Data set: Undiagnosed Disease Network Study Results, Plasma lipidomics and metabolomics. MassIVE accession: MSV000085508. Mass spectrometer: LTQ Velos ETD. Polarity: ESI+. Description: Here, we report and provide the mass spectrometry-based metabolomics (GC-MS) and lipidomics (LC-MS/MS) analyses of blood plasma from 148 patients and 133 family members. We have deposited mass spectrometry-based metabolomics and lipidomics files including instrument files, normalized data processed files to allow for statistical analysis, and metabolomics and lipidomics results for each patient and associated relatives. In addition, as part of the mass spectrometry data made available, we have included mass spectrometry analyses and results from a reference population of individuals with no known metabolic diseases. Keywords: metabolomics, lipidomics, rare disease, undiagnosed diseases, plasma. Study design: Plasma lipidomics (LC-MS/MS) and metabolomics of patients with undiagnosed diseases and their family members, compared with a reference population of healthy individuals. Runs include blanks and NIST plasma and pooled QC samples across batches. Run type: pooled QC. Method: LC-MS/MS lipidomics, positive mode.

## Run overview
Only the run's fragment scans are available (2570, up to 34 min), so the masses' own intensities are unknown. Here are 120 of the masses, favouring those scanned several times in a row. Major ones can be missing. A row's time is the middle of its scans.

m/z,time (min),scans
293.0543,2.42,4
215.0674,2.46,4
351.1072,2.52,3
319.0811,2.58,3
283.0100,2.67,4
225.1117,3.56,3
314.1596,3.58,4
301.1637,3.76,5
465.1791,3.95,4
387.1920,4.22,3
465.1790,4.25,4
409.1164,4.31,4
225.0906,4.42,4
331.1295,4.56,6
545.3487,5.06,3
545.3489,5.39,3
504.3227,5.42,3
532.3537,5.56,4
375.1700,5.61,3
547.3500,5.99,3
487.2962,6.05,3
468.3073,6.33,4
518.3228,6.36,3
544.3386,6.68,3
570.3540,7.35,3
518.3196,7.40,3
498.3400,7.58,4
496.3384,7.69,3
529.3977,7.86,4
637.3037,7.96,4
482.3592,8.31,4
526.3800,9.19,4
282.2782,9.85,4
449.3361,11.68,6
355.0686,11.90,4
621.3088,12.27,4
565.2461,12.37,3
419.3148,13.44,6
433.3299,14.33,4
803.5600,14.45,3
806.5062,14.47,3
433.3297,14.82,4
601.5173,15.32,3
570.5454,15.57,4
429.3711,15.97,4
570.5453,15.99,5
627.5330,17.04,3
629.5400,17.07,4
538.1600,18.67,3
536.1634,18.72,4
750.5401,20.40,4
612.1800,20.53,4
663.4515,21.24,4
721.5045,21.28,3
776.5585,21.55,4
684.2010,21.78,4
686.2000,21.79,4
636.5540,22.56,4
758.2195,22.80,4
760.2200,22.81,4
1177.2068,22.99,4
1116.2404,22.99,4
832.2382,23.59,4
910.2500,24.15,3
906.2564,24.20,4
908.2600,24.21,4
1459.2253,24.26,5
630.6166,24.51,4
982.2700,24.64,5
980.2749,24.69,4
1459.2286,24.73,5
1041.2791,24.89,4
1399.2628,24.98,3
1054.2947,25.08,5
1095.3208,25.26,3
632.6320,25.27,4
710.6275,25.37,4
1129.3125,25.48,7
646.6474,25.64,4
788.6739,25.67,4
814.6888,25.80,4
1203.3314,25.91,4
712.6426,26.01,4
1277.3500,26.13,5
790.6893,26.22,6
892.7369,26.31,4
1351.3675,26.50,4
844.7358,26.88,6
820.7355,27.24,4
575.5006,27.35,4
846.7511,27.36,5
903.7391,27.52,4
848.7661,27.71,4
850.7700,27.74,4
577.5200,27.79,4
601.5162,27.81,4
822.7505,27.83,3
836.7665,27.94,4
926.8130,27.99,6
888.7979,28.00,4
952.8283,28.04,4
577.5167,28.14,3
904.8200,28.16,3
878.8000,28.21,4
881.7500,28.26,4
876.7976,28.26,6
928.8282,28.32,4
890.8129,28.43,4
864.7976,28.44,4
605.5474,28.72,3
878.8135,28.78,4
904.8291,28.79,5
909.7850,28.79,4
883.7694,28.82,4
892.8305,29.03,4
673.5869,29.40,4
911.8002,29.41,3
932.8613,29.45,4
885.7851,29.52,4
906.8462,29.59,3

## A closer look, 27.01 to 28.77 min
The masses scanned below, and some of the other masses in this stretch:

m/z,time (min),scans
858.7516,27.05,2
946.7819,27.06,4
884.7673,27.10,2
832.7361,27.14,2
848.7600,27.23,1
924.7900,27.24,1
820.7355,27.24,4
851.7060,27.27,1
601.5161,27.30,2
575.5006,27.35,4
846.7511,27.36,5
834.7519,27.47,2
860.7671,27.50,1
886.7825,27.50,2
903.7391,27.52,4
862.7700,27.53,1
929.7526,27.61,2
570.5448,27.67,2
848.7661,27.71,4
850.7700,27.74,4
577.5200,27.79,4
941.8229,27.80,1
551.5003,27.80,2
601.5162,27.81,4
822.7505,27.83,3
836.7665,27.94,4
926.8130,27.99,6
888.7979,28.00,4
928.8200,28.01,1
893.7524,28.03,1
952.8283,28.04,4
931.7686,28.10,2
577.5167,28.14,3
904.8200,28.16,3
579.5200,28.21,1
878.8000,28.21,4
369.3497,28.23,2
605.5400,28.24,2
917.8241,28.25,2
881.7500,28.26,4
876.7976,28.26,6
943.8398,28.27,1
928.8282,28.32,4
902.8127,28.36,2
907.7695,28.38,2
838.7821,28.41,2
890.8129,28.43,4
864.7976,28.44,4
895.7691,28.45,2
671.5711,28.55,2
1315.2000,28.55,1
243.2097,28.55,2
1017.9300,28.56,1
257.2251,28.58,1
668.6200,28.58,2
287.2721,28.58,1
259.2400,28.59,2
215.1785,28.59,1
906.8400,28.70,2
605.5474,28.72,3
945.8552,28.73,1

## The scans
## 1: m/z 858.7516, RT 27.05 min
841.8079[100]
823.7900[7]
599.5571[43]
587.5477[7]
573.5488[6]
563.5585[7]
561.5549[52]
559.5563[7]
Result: Tentative composition C54H100NO6+. This scan alone may not settle the call. Some main peaks are unassigned, so the spectrum may be mixed.

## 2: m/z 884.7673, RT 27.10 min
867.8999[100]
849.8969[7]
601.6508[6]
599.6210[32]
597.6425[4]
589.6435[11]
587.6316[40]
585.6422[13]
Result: Tentative composition C56H102NO6+. Some main peaks are unassigned, so the spectrum may be mixed.

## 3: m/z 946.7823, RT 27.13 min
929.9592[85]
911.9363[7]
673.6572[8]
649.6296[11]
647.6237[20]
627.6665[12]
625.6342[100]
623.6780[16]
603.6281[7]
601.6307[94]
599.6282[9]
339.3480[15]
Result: Tentative composition C61H104NO6+.

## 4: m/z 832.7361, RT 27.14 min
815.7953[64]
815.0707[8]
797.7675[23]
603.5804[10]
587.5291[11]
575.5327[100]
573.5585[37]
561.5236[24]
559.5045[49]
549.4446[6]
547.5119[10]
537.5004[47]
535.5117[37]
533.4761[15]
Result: Tentative composition C52H98NO6+.

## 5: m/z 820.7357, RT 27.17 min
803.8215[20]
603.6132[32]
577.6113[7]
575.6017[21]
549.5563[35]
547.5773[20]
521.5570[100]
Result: Tentative composition C51H98NO6+. This scan alone may not settle the call.

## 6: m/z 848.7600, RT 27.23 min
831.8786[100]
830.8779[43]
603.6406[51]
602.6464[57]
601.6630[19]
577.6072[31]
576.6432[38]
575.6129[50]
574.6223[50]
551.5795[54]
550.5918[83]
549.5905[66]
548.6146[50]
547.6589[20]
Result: Ion formula C53H100NO6+; adduct and structure open. The selected precursor is its M+2 isotope peak.

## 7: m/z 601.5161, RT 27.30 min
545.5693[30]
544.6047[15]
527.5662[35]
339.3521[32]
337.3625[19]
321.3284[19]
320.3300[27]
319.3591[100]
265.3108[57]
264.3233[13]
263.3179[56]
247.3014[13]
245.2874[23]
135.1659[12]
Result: Tentative composition C39H69O4+. This scan alone may not settle the call.

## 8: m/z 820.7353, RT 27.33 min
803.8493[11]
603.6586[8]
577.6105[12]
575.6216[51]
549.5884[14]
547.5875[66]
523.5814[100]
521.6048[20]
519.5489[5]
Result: Ion formula C51H98NO6+; adduct and structure open. This scan alone may not settle the call.

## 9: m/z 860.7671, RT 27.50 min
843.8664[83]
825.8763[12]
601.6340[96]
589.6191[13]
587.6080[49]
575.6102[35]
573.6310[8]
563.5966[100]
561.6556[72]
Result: Tentative composition C54H102NO6+.

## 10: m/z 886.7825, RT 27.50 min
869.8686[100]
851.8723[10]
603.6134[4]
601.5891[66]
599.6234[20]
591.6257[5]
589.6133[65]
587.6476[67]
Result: Tentative composition C56H104NO6+.
Assigned peaks: 601.5891 C41H77O2+; 587.6476 C42H83+

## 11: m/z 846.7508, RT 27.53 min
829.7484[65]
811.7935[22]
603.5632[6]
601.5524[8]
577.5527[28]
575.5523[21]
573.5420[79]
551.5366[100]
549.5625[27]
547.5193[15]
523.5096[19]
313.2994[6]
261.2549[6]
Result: Tentative composition C53H100NO6+.
Assigned peaks: 829.7484 C53H99NO5+•; 601.5524 C40H73O3+; 577.5527 C38H73O3+; 573.5420 C35H73O5+; 551.5366 C36H71O3+

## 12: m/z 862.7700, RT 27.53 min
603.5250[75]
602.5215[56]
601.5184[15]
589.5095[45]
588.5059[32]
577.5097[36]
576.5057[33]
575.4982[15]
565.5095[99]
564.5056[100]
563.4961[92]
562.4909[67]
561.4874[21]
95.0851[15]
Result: Tentative composition C54H102NO6+. The selected precursor is its M+2 isotope peak.

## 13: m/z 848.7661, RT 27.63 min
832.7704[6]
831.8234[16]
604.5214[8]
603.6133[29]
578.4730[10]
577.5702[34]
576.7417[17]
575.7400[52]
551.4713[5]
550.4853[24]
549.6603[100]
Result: Tentative composition C53H102NO6+. This scan alone may not settle the call.

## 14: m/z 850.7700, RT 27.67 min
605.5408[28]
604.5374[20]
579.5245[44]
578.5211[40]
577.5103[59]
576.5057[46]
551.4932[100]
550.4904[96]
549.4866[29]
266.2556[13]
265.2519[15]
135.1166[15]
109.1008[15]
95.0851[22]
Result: Tentative composition C53H102NO6+. The selected precursor is its M+2 isotope peak.

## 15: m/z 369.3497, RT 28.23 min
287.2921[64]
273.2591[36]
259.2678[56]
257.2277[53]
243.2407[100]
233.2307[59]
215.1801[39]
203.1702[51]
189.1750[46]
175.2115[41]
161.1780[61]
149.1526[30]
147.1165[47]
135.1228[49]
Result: Ion formula C27H45+; adduct and structure open. This scan alone may not settle the call. Some main peaks are unassigned, so the spectrum may be mixed.

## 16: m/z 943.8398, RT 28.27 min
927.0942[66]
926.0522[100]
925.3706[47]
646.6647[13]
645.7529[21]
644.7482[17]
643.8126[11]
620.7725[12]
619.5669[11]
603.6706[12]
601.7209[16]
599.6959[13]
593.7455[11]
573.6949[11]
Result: Tentative composition C59H111N2O6+. This ion alone may not settle the call.

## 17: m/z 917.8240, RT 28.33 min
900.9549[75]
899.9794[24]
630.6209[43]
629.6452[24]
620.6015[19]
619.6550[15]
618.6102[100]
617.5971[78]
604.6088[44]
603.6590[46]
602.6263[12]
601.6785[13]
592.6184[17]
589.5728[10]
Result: Tentative composition C57H109N2O6+. This ion alone may not settle the call.

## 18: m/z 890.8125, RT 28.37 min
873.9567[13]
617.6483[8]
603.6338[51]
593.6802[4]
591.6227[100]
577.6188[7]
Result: Ion formula C56H108NO6+; adduct and structure open. This scan alone may not settle the call.

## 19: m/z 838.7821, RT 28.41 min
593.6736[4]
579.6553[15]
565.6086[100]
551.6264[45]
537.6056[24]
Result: Tentative composition C52H104NO6+.

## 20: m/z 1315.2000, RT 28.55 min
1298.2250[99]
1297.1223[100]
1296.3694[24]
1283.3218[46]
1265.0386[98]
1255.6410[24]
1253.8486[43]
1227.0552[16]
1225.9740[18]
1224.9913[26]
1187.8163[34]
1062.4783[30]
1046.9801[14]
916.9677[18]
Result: Tentative composition C90H156NO4+. This ion alone may not settle the call.

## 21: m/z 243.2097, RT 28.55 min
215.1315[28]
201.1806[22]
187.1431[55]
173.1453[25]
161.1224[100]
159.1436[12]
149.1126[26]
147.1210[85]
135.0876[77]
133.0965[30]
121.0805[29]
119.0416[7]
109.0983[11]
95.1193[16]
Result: Ion formula C18H27+; adduct and structure open. This scan alone may not settle the call. Some main peaks are unassigned, so the spectrum may be mixed.

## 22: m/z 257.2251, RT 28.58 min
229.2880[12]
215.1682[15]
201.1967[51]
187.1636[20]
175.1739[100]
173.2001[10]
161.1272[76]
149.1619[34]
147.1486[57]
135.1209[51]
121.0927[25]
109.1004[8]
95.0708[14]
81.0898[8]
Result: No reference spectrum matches. No confident formula. By mass alone: 109.1004 C8H13+.

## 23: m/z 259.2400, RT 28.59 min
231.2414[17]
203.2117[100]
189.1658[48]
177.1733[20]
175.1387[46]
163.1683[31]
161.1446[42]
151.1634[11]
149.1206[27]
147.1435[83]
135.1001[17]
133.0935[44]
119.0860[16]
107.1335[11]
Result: Ion formula C19H31+; adduct and structure open. This scan alone may not settle the call. Some main peaks are unassigned, so the spectrum may be mixed.

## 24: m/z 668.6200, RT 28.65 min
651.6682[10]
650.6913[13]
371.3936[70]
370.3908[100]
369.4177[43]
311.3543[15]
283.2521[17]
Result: Tentative composition C41H82NO5+. This scan alone may not settle the call.

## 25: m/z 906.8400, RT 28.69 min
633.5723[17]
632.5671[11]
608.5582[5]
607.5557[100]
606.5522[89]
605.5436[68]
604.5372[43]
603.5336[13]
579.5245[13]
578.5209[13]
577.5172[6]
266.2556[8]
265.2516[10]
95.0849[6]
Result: Tentative composition C57H110NO6+. The selected precursor is its M+2 isotope peak.

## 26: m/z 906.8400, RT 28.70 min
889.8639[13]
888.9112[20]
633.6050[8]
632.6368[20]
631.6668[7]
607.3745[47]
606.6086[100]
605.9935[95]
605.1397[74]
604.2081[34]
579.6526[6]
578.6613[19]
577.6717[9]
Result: Tentative composition C57H112NO6+. This scan alone may not settle the call. Some main peaks are unassigned, so the spectrum may be mixed.

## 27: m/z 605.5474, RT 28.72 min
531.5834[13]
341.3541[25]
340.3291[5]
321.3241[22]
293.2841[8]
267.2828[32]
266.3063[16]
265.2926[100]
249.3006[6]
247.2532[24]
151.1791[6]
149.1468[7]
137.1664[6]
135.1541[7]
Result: Tentative composition C39H73O4+. This scan alone may not settle the call.

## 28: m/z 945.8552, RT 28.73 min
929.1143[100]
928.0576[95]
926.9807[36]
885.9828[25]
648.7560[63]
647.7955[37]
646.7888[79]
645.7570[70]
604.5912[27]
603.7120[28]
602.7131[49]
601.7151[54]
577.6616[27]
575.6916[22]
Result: Tentative composition C59H113N2O6+. This ion alone may not settle the call.

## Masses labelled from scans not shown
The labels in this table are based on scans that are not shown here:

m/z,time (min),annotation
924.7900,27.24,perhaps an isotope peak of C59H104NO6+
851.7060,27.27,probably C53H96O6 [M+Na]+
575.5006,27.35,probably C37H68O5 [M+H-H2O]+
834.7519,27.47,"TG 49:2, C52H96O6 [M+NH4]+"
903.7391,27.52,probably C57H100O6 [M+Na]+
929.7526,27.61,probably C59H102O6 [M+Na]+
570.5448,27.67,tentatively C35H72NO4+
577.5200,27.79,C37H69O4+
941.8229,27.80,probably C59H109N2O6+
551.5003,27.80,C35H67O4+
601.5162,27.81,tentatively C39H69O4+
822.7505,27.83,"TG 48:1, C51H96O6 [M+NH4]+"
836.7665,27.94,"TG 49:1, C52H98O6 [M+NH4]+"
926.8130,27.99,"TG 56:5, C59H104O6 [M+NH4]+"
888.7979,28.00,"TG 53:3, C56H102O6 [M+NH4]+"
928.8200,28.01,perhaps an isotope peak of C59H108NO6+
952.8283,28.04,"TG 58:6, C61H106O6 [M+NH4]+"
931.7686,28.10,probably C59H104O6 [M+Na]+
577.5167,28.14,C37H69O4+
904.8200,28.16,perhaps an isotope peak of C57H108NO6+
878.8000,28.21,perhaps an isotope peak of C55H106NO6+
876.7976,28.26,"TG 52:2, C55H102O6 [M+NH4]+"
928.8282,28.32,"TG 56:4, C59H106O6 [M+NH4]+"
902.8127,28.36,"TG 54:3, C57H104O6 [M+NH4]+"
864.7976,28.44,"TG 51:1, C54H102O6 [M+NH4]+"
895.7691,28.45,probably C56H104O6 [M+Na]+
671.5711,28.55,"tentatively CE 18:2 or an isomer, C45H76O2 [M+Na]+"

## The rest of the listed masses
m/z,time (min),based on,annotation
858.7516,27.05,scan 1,tentatively C54H100NO6+ (the spectrum may be mixed)
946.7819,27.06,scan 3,tentatively C61H104NO6+
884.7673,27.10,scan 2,tentatively C56H102NO6+ (the spectrum may be mixed)
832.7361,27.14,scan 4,tentatively C52H98NO6+
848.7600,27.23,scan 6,perhaps an isotope peak of C53H100NO6+
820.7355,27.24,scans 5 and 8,tentatively C51H98NO6+
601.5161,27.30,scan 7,tentatively C39H69O4+
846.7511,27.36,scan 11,tentatively C53H100NO6+
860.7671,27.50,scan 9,tentatively C54H102NO6+
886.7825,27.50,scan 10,tentatively C56H104NO6+
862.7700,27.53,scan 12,perhaps an isotope peak of C54H102NO6+
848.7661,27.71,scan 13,tentatively C53H102NO6+
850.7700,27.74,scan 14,perhaps an isotope peak of C53H102NO6+
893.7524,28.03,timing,probably [M+Na]+ of the molecule that gives 888.7979 (TG 53:3)
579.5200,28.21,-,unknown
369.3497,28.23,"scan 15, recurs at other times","probably C27H45+ (the spectrum may be mixed) (perhaps background, or a peak's tail)"
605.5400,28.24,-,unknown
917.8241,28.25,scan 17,tentatively C57H109N2O6+
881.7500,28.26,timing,probably [M+Na]+ of the molecule that gives 876.7976 (TG 52:2)
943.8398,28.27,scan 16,tentatively C59H111N2O6+
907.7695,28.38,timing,probably [M+Na]+ of the molecule that gives 902.8127 (TG 54:3)
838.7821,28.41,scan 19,tentatively C52H104NO6+
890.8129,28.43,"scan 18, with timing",probably [M+NH4]+ of the molecule that gives 895.7691 (C56H104O6)
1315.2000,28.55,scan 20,tentatively C90H156NO4+
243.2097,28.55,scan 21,probably C18H27+ (the spectrum may be mixed)
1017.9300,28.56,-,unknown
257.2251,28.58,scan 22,unknown
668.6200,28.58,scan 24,tentatively C41H82NO5+
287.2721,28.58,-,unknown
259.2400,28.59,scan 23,probably C19H31+ (the spectrum may be mixed)
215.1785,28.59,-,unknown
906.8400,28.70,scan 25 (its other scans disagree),perhaps an isotope peak of C57H110NO6+
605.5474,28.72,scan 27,tentatively C39H73O4+
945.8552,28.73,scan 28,tentatively C59H113N2O6+

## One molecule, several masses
- At 28.00 min, 2 masses probably come from one molecule, TG 53:3 (C56H102O6): 888.7979 [M+NH4]+ and 893.7524 [M+Na]+.
- At 28.26 min, 2 masses probably come from one molecule, TG 52:2 (C55H102O6): 876.7976 [M+NH4]+ and 881.7500 [M+Na]+.
- At 28.36 min, 2 masses probably come from one molecule, TG 54:3 (C57H104O6): 902.8127 [M+NH4]+ and 907.7695 [M+Na]+.
- At 28.45 min, 2 masses probably come from one molecule, C56H104O6: 895.7691 [M+Na]+ and 890.8129 [M+NH4]+.